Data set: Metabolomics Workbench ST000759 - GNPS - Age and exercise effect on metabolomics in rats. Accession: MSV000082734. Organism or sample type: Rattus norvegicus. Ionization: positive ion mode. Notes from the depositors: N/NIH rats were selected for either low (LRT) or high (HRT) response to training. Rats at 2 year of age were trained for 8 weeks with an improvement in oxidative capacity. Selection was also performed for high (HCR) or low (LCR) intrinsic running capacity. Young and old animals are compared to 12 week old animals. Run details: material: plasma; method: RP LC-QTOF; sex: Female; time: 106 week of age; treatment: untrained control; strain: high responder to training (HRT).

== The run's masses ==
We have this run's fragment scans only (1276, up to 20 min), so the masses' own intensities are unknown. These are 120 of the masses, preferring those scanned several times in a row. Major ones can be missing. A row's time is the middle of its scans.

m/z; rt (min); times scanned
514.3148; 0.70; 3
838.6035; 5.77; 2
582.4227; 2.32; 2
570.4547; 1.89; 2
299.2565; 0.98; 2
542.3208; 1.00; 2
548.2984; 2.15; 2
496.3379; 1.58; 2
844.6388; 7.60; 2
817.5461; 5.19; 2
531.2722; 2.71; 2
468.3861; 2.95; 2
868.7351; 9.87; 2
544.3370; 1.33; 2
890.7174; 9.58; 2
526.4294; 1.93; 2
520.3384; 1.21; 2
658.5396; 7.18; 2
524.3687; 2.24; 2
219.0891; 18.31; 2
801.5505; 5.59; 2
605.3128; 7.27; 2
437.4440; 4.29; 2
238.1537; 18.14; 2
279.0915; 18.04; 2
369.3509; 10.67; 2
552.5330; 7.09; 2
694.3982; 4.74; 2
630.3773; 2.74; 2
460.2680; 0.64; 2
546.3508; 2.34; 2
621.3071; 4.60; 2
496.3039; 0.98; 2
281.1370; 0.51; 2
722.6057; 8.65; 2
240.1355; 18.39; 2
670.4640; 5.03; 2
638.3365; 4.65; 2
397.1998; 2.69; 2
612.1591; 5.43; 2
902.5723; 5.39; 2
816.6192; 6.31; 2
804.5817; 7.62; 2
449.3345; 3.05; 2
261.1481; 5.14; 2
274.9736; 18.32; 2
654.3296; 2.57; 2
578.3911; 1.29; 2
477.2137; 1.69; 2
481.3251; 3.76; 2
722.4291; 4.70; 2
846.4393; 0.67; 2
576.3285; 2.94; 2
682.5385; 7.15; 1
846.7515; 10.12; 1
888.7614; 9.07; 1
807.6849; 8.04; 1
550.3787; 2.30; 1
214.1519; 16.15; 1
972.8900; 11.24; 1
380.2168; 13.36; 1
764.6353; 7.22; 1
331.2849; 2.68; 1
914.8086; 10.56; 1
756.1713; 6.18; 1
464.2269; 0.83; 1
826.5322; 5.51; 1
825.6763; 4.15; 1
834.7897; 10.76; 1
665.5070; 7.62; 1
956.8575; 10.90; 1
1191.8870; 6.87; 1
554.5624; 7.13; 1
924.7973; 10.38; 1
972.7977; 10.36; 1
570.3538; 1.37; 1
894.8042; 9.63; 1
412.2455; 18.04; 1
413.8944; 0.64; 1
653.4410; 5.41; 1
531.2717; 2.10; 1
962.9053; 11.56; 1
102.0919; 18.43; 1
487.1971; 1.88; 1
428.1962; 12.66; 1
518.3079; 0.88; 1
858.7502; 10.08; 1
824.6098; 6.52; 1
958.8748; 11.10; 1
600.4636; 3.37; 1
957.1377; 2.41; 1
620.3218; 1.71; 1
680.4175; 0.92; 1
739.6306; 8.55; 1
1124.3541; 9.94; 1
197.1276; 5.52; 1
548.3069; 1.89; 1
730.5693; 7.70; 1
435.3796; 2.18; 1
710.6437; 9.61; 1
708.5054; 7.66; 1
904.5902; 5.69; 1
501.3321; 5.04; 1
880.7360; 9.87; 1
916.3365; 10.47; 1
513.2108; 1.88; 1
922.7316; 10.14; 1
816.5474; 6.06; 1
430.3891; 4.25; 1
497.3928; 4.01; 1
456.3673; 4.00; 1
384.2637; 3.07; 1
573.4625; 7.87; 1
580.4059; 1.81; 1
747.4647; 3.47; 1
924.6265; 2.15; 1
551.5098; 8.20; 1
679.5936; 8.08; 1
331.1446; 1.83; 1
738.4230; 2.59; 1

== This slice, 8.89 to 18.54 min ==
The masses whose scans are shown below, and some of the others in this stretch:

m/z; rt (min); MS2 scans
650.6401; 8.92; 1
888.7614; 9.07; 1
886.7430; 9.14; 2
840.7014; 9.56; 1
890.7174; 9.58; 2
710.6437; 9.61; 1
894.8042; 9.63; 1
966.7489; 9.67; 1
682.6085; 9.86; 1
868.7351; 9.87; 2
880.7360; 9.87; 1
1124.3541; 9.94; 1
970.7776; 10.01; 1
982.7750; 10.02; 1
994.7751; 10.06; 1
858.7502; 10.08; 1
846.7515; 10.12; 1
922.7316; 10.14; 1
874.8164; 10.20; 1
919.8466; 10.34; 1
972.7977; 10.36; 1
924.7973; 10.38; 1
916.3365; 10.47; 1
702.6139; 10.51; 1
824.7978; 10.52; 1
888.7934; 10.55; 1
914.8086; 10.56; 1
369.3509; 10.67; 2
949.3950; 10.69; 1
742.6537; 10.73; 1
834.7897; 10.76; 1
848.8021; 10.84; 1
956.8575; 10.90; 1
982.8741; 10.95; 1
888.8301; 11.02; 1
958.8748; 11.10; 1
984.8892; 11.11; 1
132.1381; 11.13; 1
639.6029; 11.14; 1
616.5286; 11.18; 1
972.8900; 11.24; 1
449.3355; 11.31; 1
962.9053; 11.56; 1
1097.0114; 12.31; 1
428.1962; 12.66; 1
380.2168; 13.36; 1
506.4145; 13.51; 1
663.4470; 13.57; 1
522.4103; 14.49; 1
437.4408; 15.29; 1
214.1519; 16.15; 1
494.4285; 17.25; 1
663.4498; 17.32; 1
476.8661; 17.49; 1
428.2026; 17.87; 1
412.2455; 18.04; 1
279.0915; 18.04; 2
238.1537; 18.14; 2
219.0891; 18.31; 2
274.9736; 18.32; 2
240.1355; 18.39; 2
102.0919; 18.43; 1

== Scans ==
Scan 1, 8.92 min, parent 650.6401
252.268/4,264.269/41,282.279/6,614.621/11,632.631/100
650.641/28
[M+H]+ of Cer 18:1;O2/24:0, C42H83NO3 (rule-based lipid annotation).
Peak assignments:
650.641 = C42H84NO3+ (precursor)
632.631 = C42H82NO2+ loss of H2O
614.621 = C42H80NO+ loss of 2 H2O
282.279 = C18H36NO+
264.269 = C18H34N+

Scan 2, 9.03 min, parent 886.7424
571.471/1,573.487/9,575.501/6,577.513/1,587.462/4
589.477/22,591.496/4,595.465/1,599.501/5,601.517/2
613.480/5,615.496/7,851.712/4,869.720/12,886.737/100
Precursor loses NH3 to 869.720, H2O + NH3 to 851.712.

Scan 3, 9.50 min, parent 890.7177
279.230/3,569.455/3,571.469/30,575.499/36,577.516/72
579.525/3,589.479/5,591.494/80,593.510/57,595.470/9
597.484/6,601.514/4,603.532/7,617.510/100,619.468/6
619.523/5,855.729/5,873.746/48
Ion formula C57H96NO6+; adduct and structure open. This scan alone may not settle the call.

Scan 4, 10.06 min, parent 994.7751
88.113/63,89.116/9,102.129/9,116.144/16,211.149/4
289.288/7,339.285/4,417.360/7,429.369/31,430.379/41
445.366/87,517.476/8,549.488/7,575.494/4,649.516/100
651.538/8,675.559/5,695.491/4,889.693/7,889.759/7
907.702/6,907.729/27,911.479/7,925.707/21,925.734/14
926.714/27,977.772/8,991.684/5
Precursor loses C5H8 to 926.714. By mass alone: 116.144 C7H18N+, 88.113 C5H14N+.

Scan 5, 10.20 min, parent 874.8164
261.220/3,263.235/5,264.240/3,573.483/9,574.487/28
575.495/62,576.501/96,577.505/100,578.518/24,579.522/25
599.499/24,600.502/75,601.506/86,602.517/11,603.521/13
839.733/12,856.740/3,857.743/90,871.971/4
Tentative composition C56H108NO5+.

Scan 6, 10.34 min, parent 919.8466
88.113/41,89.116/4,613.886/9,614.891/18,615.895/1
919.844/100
Tentative composition C58H112NO6+. What was isolated is the M+1 isotope of that ion.

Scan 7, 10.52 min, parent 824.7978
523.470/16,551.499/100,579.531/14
Tentative composition C52H106NO5+. Some main peaks are unassigned, so the spectrum may be mixed.

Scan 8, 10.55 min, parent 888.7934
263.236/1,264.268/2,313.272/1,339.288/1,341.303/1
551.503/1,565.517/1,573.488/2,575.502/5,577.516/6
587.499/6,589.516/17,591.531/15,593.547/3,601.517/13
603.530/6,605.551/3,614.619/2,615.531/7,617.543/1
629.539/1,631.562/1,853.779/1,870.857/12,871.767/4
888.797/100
Ion formula C56H106NO6+; adduct and structure open. This scan alone may not settle the call.

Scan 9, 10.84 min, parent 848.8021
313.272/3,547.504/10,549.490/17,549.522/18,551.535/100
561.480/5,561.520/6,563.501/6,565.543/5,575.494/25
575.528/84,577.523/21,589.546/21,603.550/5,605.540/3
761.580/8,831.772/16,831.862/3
Tentative composition C54H106NO5+.

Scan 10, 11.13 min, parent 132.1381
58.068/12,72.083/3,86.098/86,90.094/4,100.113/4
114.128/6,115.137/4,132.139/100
Tentative composition C7H18NO+. This spectrum alone may not be enough to confirm it.

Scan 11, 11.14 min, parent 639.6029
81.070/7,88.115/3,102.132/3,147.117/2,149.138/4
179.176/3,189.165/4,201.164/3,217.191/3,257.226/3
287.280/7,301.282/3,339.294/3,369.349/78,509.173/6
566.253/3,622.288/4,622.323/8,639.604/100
Tentative composition C44H79O2+.

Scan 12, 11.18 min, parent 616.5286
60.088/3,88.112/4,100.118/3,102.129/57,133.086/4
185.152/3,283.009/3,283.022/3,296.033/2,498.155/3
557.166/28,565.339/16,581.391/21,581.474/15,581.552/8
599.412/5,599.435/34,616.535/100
By mass alone: 133.086 C6H13O3+, 88.112 C5H14N+.

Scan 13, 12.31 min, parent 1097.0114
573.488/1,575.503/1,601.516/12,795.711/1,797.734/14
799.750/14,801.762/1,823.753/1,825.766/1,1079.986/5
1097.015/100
Ion formula C71H134NO6+; adduct and structure open.

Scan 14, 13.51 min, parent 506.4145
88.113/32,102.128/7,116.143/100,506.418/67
By mass alone: 116.143 C7H18N+, 102.128 C6H16N+.

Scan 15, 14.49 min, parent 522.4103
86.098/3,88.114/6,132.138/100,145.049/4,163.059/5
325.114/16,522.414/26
Candidate ion formulas, none certain: C31H56NO5+ 0.16. By mass alone: 132.138 C7H18NO+.

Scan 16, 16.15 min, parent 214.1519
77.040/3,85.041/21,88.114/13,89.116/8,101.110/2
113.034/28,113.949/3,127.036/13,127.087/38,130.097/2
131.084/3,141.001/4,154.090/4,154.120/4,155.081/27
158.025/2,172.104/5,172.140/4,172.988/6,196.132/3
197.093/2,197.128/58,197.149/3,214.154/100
No confident match or formula.

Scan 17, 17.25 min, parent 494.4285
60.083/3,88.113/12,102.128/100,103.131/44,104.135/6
By mass alone: 102.128 C6H16N+, 88.113 C5H14N+.

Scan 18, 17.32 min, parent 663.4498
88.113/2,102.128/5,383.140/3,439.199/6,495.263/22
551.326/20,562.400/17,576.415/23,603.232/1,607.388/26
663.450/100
Tentative composition C42H64O4P+. This spectrum alone may not be enough to confirm it.

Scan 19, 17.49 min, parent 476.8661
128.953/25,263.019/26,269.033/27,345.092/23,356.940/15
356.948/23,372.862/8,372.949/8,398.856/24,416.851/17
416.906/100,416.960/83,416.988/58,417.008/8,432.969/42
Likely inorganic or metal-containing ion. Estimated probability 0.65.

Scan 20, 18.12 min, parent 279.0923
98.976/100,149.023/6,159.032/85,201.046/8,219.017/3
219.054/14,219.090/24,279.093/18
Likely metal adduct ion. Estimated probability 0.62.

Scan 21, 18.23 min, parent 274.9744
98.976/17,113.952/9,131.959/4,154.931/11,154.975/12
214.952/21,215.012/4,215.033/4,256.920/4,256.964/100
Likely inorganic or metal-containing ion. Estimated probability 0.80.

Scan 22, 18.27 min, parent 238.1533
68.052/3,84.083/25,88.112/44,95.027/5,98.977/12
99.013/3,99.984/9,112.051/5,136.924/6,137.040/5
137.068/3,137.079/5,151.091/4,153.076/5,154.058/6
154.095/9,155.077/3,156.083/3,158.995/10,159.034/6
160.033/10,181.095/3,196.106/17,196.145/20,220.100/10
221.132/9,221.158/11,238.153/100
By mass alone: 88.112 C5H14N+.

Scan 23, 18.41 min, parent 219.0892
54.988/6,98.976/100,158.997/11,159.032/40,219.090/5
Likely metal adduct ion. Estimated probability 0.71.

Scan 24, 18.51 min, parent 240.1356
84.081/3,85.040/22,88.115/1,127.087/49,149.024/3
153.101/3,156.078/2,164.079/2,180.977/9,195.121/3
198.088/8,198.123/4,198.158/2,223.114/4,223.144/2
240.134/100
By mass alone: 85.040 C3H5N2O+, 84.081 C5H10N+.

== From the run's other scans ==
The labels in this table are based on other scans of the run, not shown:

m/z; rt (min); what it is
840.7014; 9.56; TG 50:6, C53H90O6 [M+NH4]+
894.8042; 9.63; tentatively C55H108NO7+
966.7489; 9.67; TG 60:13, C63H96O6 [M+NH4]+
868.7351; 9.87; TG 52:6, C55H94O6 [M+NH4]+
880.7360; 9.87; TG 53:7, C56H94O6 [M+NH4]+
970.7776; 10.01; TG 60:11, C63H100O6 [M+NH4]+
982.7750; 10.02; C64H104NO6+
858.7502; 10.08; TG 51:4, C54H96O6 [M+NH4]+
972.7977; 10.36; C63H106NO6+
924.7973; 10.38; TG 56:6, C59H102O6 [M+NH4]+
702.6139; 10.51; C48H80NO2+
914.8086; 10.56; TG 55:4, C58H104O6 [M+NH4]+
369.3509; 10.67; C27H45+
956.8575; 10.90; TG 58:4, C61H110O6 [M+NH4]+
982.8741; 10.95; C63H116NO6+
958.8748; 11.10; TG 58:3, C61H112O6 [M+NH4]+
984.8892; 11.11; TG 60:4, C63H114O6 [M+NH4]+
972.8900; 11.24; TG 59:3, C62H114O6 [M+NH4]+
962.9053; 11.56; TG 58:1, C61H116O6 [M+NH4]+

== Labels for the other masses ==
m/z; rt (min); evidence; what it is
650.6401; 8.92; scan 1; Cer 18:1;O2/24:0, C42H83NO3 [M+H]+
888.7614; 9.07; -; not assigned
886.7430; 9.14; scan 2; not assigned
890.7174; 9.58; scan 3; probably C57H96NO6+
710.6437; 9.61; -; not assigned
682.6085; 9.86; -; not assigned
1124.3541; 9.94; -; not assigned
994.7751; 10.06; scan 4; not assigned
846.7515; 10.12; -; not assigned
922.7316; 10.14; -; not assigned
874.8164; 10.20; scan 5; tentatively C56H108NO5+
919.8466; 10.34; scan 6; perhaps an isotope peak of C58H112NO6+
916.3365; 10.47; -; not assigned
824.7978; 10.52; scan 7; tentatively C52H106NO5+ (the spectrum may be mixed)
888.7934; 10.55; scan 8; probably C56H106NO6+
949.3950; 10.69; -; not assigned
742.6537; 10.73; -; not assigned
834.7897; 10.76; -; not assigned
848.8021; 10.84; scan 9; tentatively C54H106NO5+
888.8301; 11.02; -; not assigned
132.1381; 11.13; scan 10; tentatively C7H18NO+
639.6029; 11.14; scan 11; tentatively C44H79O2+
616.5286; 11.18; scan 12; not assigned
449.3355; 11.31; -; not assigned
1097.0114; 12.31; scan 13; probably C71H134NO6+
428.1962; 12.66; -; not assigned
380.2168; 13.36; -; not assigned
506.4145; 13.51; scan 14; not assigned
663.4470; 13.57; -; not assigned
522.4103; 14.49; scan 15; not assigned
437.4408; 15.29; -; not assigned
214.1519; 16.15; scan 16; not assigned
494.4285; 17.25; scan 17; not assigned
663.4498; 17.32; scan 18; tentatively C42H64O4P+
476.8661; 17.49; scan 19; probably an inorganic or metal-containing ion
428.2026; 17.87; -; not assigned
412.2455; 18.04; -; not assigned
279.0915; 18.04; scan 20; probably a metal adduct ion
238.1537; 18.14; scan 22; not assigned
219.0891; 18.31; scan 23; probably a metal adduct ion
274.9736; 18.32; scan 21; probably an inorganic or metal-containing ion
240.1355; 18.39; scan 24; not assigned
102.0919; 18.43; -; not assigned